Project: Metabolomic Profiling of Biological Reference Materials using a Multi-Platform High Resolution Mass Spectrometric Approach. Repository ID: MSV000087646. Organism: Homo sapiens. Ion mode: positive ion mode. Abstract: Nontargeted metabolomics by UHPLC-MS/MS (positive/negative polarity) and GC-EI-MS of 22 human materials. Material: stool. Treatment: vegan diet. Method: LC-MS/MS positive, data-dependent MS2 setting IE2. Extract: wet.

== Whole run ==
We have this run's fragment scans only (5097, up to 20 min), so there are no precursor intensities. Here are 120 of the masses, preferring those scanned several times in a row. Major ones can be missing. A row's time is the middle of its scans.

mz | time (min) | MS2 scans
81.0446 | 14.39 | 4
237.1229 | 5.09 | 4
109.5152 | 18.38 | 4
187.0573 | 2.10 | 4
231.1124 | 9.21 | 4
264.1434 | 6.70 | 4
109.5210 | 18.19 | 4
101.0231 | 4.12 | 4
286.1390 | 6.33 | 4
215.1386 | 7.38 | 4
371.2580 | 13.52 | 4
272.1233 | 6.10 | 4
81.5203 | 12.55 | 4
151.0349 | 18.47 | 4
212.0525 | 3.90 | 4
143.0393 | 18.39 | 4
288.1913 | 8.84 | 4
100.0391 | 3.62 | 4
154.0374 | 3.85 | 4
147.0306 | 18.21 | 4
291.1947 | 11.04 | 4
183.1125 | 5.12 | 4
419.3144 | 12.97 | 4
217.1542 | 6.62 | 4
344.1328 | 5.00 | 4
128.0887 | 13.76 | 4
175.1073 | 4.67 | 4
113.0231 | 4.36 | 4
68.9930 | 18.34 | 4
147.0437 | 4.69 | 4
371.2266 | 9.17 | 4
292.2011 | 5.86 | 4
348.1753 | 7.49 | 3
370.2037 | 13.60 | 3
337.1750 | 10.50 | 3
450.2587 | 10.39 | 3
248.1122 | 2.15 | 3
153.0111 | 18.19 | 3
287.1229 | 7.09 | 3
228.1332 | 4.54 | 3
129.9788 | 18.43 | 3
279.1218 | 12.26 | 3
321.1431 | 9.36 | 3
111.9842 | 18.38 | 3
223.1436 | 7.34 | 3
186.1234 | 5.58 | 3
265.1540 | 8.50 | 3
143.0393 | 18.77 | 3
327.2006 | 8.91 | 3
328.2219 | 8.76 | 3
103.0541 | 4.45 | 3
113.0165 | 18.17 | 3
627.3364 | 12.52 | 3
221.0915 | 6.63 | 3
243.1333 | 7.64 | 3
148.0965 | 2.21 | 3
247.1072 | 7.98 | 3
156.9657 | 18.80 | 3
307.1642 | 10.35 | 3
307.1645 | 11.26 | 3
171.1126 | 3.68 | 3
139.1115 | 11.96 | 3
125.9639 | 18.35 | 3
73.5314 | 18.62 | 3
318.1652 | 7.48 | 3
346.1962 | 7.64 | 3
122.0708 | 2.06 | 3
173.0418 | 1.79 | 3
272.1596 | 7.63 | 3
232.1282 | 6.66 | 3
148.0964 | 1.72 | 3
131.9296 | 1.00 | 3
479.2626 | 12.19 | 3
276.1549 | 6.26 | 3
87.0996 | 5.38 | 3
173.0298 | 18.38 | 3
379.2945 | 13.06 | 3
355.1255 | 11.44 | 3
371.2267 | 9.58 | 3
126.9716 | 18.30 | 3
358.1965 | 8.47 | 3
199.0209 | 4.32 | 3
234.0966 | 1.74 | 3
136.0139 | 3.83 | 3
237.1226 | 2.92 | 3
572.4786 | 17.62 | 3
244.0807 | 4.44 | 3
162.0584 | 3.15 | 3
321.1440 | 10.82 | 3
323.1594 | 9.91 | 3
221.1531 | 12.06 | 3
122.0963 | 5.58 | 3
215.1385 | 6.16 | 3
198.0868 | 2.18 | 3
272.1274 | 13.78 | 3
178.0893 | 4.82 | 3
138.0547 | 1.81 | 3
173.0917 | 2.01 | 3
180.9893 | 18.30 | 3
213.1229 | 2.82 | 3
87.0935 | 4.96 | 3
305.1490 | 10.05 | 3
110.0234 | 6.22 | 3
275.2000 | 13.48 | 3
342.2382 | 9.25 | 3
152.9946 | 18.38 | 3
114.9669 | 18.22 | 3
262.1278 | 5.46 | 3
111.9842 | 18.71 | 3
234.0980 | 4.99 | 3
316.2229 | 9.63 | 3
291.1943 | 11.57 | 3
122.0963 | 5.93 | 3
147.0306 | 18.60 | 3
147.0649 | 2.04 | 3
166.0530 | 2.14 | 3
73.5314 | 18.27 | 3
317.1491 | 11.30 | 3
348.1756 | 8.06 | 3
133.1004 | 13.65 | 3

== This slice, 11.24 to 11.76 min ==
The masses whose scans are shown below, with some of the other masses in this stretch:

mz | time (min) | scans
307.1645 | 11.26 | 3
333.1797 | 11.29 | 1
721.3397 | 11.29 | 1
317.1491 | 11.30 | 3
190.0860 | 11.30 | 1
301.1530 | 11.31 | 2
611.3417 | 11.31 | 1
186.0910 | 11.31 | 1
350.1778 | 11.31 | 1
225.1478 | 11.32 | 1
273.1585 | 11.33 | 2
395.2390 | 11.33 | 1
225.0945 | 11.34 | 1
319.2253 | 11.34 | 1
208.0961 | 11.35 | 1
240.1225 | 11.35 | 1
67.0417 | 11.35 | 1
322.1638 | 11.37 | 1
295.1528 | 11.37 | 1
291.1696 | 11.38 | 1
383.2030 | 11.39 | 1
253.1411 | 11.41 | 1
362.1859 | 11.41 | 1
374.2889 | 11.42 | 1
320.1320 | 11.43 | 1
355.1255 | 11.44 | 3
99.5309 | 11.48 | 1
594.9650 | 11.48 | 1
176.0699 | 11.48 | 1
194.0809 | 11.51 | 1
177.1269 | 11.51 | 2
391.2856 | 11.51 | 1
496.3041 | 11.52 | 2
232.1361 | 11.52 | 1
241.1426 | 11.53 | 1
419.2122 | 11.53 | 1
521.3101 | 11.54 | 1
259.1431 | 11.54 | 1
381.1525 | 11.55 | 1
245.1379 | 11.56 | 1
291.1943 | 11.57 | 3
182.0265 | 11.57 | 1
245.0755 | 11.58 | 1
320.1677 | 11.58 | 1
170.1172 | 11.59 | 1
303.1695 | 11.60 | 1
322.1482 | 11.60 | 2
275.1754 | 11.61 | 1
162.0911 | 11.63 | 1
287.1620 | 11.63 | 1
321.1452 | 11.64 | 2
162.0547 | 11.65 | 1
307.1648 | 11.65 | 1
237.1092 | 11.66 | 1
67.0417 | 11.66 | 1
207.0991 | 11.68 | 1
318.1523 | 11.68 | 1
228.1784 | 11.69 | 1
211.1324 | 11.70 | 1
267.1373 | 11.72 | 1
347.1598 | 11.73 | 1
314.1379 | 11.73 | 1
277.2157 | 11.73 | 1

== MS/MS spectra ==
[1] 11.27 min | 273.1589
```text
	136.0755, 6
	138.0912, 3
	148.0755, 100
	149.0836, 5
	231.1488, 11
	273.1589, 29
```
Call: Tentative composition C16H21N2O2+. Another ion of the same compound would help confirm this.
Fragment ions:
  136.0755 = C8H10NO+
  148.0755 = C9H10NO+
  231.1488 = C14H19N2O+ loss of C2H2O
  273.1589 = C16H21N2O2+ (precursor)

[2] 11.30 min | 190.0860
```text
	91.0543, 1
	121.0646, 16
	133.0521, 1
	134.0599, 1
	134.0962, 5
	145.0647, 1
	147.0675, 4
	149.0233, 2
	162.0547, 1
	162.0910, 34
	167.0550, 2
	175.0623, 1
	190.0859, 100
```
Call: Composition C11H12NO2+; not identified further.
Fragment ions:
  91.0543 = C7H7+ loss of C4H5NO2
  121.0646 = C8H9O+ loss of C3H3NO
  134.0962 = C9H12N+ loss of C2O2
  147.0675 = C9H9NO+•
  162.0910 = C10H12NO+ loss of CO
  190.0859 = C11H12NO2+ (precursor)

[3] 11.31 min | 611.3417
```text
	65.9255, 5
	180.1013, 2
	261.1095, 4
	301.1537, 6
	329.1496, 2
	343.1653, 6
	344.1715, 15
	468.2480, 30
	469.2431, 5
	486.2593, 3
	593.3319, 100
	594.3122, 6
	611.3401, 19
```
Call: Likely formula C33H46N4O7 ([M+H]+, ion C33H47N4O7+). Likely class: Tetrapyrroles and derivatives.
Chance of each structure for C33H46N4O7 [M+H]+:
  CCC1C(C=C2NC(Cc3[nH]c(CC4NC(=O)C(C(C)O)=C4C)c(C)c3CCC(=O)O)=C(CCC(=O)O)C2C)NC(=O)C1C: 5%
  CC=C1C(O)NC(Cc2[nH]c(C=c3[nH]c(=C(O)C4NC(=O)C(C)C4CC)c(C)c3CCC(=O)O)c(CCC(=O)O)c2C)C1C: 5%
  not listed: 90%
Fragment ions:
  301.1537 = C17H21N2O3+
  343.1653 = C19H23N2O4+
  344.1715 = C19H24N2O4+•
  468.2480 = C26H34N3O5+
  469.2431 = C25H33N4O5+
  593.3319 = C33H45N4O6+ loss of H2O
  611.3401 = C33H47N4O7+ (precursor)

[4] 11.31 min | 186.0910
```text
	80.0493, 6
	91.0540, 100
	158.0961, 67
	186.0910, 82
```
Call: Composition C12H12NO+; not identified further.
Fragment ions:
  80.0493 = C5H6N+
  91.0540 = C7H7+ loss of C5H5NO
  158.0961 = C11H12N+ loss of CO
  186.0910 = C12H12NO+ (precursor)

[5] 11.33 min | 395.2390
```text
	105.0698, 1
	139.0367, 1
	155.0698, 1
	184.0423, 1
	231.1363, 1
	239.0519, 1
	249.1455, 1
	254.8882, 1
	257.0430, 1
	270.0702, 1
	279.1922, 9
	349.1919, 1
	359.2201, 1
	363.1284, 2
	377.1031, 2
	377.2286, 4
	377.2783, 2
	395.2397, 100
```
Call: Likely formula C20H36O6 ([M+Na]+, ion C20H36NaO6+).
Fragment ions:
  105.0698 = C8H9+
  139.0367 = C5H8NaO3+
  155.0698 = C8H11O3+
  239.0519 = C9H12NaO6+
  249.1455 = C13H22NaO3+
  279.1922 = C15H28NaO3+
  377.2286 = C20H34NaO5+ loss of H2O
  395.2397 = C20H36NaO6+ (precursor)

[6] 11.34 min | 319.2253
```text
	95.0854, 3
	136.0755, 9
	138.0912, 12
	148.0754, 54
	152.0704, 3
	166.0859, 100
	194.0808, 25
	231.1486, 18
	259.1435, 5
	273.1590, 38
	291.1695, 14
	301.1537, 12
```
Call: Formula: undetermined. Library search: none.

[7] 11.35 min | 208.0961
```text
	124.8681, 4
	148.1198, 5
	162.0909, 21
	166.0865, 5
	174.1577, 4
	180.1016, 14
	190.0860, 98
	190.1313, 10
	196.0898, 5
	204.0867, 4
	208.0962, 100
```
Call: Likely formula C11H13NO3 ([M+H]+, ion C11H14NO3+).
Fragment ions:
  162.0909 = C10H12NO+ loss of CH2O2
  166.0865 = C9H12NO2+ loss of C2H2O
  180.1016 = C10H14NO2+ loss of CO
  190.0860 = C11H12NO2+ loss of H2O
  208.0962 = C11H14NO3+ (precursor)

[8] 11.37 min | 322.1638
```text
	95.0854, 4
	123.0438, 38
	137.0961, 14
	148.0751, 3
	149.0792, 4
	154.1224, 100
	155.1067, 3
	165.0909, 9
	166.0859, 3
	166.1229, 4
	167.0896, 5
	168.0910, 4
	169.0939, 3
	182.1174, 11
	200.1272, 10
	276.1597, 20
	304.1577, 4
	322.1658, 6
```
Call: C17H24NO5+ fits the precursor's mass; [M+H]+ of C17H23NO5. Structure not assigned.
Fragment ions:
  123.0438 = C7H7O2+
  137.0961 = C9H13O+
  154.1224 = C9H16NO+
  165.0909 = C10H13O2+
  166.1229 = C10H16NO+
  182.1174 = C10H16NO2+
  200.1272 = C10H18NO3+
  276.1597 = C16H22NO3+ loss of CH2O2
  322.1658 = C17H24NO5+ (precursor)

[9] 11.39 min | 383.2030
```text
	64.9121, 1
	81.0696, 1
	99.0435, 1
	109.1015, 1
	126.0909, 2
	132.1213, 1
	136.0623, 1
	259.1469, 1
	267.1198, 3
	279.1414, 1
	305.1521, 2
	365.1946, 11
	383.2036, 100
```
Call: Low-mass fragments fit 126.0909 C7H12NO+, 109.1015 C8H13+, 99.0435 C5H7O2+, 81.0696 C6H9+. Formula: undetermined. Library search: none.

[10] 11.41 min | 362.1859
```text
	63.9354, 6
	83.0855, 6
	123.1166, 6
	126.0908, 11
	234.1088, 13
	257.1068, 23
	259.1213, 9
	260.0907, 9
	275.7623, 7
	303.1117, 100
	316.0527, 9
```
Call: Mass differences fit C3H9N to 303.1117. Low-mass fragments fit 126.0908 C7H12NO+, 123.1166 C9H15+, 83.0855 C6H11+. Formula candidates: C22H24N3O2+, score 0.50. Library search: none.

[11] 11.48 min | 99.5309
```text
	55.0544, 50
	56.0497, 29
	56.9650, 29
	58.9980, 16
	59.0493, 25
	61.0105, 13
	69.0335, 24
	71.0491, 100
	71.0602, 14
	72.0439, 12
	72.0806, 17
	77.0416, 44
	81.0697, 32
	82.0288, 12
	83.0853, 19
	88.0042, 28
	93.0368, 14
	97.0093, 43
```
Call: Formula: undetermined. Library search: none.

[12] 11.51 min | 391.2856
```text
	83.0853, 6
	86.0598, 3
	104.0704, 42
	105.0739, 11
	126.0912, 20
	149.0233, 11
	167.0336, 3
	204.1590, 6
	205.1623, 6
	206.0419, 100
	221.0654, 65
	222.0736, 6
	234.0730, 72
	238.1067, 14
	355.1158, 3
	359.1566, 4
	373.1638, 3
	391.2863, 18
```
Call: Low-mass fragments fit 126.0912 C7H12NO+, 104.0704 C4H10NO2+, 83.0853 C6H11+. Formula: undetermined. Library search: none.

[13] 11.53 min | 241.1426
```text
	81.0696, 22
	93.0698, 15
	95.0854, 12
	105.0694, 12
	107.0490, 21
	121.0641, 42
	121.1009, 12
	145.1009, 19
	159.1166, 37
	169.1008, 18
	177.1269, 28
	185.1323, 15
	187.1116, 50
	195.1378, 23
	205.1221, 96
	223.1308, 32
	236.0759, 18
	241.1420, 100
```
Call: Likely formula C13H20O4 ([M+H]+, ion C13H21O4+).
Fragment ions:
  81.0696 = C6H9+
  93.0698 = C7H9+
  95.0854 = C7H11+
  105.0694 = C8H9+
  107.0490 = C7H7O+
  121.0641 = C8H9O+
  121.1009 = C9H13+
  145.1009 = C11H13+
  159.1166 = C12H15+
  169.1008 = C13H13+
  177.1269 = C12H17O+ loss of CH2O2 + H2O
  187.1116 = C13H15O+ loss of 3 H2O
  195.1378 = C12H19O2+ loss of CH2O2
  205.1221 = C13H17O2+ loss of 2 H2O
  241.1420 = C13H21O4+ (precursor)

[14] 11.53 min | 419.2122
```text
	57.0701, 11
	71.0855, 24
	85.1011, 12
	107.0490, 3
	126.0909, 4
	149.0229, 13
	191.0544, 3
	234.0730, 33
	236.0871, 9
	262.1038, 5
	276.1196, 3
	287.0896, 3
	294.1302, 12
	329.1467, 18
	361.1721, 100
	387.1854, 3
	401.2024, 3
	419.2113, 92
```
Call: Tentative composition C17H31N4O8+. This spectrum alone may not be enough to confirm it.
Fragment ions:
  57.0701 = C4H9+
  71.0855 = C5H11+
  85.1011 = C6H13+
  149.0229 = C8H5O3+
  236.0871 = C7H14N3O6+
  262.1038 = C9H16N3O6+
  329.1467 = C15H23NO7+•
  361.1721 = C14H25N4O7+ loss of C3H6O
  419.2113 = C17H31N4O8+ (precursor)

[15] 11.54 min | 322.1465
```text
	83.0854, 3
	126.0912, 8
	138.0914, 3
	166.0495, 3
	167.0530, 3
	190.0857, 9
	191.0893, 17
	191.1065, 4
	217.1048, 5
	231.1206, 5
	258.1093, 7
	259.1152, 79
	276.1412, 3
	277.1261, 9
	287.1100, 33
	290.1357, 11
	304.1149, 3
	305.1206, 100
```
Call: Ion C17H24NO3S+; neutral C17H23NO3S, RDBE 7; structure open.
Fragment ions:
  126.0912 = C7H12NO+
  190.0857 = C11H12NO2+
  191.0893 = C12H15S+
  191.1065 = C12H15O2+
  217.1048 = C14H17S+
  231.1206 = C15H19S+ loss of C2H5NO3
  259.1152 = C16H19OS+ loss of CH5NO2
  277.1261 = C16H21O2S+ loss of CH3NO
  287.1100 = C17H19O2S+ loss of H2O + NH3
  305.1206 = C17H21O3S+ loss of NH3

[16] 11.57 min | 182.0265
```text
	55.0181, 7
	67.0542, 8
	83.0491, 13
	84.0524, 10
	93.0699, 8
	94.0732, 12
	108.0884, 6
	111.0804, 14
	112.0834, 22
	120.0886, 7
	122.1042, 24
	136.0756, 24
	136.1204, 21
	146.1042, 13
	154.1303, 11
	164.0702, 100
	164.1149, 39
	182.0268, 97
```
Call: Low-mass fragments fit 83.0491 C5H7O+, 67.0542 C5H7+, 55.0181 C3H3O+. Formula: undetermined. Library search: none.

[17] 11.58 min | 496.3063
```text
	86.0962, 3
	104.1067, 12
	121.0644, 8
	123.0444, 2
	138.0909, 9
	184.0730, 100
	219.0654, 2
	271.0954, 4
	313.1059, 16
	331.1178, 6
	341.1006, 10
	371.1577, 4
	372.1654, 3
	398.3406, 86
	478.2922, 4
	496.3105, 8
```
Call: Low-mass fragments fit 138.0909 C8H12NO+, 121.0644 C8H9O+, 104.1067 C5H14NO+. Formula candidates: C27H46NO5S+, score 0.24. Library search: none.

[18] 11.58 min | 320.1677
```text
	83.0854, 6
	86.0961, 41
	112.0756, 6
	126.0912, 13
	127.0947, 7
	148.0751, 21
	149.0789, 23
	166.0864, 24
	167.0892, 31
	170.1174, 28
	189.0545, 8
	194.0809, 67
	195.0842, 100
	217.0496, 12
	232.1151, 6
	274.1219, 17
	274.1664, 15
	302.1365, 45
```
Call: Composition C17H23N2O4+; not identified further. The selected precursor is its M+1 isotope peak.

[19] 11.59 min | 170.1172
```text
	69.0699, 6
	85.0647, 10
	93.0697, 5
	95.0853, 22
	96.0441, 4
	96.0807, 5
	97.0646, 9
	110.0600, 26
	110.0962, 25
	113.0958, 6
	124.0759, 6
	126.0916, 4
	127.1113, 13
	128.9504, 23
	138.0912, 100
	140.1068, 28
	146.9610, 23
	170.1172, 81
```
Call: Composition C9H16NO2+; not identified further.
Fragment ions:
  69.0699 = C5H9+
  85.0647 = C5H9O+ loss of C4H7NO
  93.0697 = C7H9+ loss of C2H7NO2
  95.0853 = C7H11+ loss of C2H5NO2
  96.0441 = C5H6NO+ loss of C4H10O
  96.0807 = C6H10N+ loss of C3H6O2
  97.0646 = C6H9O+ loss of C3H7NO
  110.0600 = C6H8NO+ loss of C3H8O
  110.0962 = C7H12N+ loss of C2H4O2
  113.0958 = C7H13O+ loss of C2H3NO
  124.0759 = C7H10NO+ loss of C2H6O
  127.1113 = C8H15O+ loss of HNCO
  138.0912 = C8H12NO+ loss of CH4O
  140.1068 = C8H14NO+ loss of CH2O
  170.1172 = C9H16NO2+ (precursor)

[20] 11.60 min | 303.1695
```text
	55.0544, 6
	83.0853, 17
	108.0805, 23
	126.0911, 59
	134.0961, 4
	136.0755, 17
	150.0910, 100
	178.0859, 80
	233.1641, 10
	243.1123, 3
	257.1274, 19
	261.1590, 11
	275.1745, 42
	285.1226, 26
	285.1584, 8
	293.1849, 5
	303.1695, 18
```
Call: Composition C17H23N2O3+; not identified further.
Fragment ions:
  55.0544 = C4H7+
  83.0853 = C6H11+
  108.0805 = C7H10N+
  126.0911 = C7H12NO+
  134.0961 = C9H12N+
  136.0755 = C8H10NO+
  150.0910 = C9H12NO+
  178.0859 = C10H12NO2+
  233.1641 = C14H21N2O+ loss of C3H2O2
  257.1274 = C15H17N2O2+ loss of C2H6O
  261.1590 = C15H21N2O2+ loss of C2H2O
  275.1745 = C16H23N2O2+ loss of CO
  285.1584 = C17H21N2O2+ loss of H2O
  303.1695 = C17H23N2O3+ (precursor)

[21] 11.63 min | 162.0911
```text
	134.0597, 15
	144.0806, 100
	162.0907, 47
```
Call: Likely formula C10H11NO ([M+H]+, ion C10H12NO+).
Chance of each structure for C10H11NO [M+H]+:
  Indole-3-ethanol, OCCc1c[nH]c2ccccc12: 16%
  6-methyl-2,3-dihydro-1H-quinolin-4-one, Cc1ccc2c(c1)C(=O)CCN2: 4%
  not listed: 80%
Fragment ions:
  134.0597 = C8H8NO+ loss of C2H4
  144.0806 = C10H10N+ loss of H2O
  162.0907 = C10H12NO+ (precursor)

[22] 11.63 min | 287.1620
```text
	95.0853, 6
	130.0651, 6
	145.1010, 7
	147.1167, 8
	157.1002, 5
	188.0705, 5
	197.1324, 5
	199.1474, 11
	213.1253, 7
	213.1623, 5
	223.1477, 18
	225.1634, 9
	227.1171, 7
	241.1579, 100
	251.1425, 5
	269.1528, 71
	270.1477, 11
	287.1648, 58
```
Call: Composition C18H23O3+; not identified further.
Fragment ions:
  95.0853 = C7H11+
  145.1010 = C11H13+
  147.1167 = C11H15+
  157.1002 = C12H13+
  197.1324 = C15H17+ loss of C3H6O3
  199.1474 = C15H19+ loss of C3H4O3
  223.1477 = C17H19+ loss of CH2O2 + H2O
  225.1634 = C17H21+ loss of CH2O3
  241.1579 = C17H21O+ loss of CH2O2
  251.1425 = C18H19O+ loss of 2 H2O
  269.1528 = C18H21O2+ loss of H2O
  287.1648 = C18H23O3+ (precursor)

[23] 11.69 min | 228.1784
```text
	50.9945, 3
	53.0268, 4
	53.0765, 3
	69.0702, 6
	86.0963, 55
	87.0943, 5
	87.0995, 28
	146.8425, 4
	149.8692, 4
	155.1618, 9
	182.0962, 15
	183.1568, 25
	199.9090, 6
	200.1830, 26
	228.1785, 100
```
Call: Composition C12H23N2O2+; not identified further. The selected precursor is its M+1 isotope peak.

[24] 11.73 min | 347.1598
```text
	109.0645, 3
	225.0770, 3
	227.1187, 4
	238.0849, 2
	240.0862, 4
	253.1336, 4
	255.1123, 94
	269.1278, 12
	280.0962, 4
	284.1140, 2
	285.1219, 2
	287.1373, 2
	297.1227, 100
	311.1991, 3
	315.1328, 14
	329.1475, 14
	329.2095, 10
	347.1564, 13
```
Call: Likely formula C18H22N2O5 ([M+H]+, ion C18H23N2O5+).
Fragment ions:
  240.0862 = C11H14NO5+
  253.1336 = C16H17N2O+ loss of C2H6O4
  255.1123 = C15H15N2O2+ loss of C3H8O3
  269.1278 = C16H17N2O2+ loss of C2H6O3
  280.0962 = C17H14NO3+
  297.1227 = C17H17N2O3+
  315.1328 = C17H19N2O4+ loss of CH4O
  347.1564 = C18H23N2O5+ (precursor)

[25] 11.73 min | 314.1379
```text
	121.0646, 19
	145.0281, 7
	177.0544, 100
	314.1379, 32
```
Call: Composition C18H20NO4+; not identified further. Likely class: Phenols.
Fragment ions:
  121.0646 = C8H9O+
  145.0281 = C9H5O2+
  177.0544 = C10H9O3+
  314.1379 = C18H20NO4+ (precursor)

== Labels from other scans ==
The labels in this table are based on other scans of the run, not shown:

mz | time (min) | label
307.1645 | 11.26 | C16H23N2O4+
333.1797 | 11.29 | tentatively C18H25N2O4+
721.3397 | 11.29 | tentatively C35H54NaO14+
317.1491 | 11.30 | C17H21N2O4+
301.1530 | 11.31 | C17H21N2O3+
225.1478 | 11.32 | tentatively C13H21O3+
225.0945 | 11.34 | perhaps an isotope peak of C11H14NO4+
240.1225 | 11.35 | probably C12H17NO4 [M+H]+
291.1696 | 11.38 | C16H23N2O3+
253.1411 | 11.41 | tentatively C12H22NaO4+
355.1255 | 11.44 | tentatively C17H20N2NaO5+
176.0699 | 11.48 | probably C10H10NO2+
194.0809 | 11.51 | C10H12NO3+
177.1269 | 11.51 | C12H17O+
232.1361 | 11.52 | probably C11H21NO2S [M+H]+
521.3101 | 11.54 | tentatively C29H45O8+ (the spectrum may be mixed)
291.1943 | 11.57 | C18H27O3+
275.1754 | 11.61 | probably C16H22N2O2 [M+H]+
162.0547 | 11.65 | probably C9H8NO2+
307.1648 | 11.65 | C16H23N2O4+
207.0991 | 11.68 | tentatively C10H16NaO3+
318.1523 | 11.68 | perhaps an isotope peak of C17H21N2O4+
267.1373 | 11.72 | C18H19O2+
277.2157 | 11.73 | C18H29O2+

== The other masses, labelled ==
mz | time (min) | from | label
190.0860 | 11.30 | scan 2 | C11H12NO2+
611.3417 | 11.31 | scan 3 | probably C33H46N4O7 [M+H]+
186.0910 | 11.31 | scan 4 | C12H12NO+
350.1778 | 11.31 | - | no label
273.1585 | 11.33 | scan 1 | tentatively C16H21N2O2+
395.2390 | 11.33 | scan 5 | probably C20H36O6 [M+Na]+
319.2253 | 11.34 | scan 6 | no label
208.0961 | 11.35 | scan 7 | probably C11H13NO3 [M+H]+
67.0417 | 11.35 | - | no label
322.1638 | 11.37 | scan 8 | probably C17H23NO5 [M+H]+
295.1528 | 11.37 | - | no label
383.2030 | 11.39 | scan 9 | no label
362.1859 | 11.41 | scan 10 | no label
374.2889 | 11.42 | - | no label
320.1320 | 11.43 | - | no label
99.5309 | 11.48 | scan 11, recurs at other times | no label (perhaps background, or a peak's tail)
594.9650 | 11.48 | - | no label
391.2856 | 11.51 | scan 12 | no label
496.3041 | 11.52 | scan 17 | no label
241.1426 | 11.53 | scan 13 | probably C13H20O4 [M+H]+
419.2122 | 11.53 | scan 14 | tentatively C17H31N4O8+
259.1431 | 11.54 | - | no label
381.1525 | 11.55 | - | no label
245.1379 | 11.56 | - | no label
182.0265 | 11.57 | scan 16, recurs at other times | no label (perhaps background, or a peak's tail)
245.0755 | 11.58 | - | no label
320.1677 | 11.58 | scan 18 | perhaps an isotope peak of C17H23N2O4+
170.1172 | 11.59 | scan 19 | C9H16NO2+
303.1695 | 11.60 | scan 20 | C17H23N2O3+
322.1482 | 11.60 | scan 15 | C17H24NO3S+
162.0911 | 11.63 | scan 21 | probably C10H11NO [M+H]+
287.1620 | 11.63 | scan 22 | C18H23O3+
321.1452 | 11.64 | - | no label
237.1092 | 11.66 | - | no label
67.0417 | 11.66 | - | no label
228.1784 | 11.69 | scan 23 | perhaps an isotope peak of C12H23N2O2+
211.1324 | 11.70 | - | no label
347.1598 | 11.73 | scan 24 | probably C18H22N2O5 [M+H]+
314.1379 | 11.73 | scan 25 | C18H20NO4+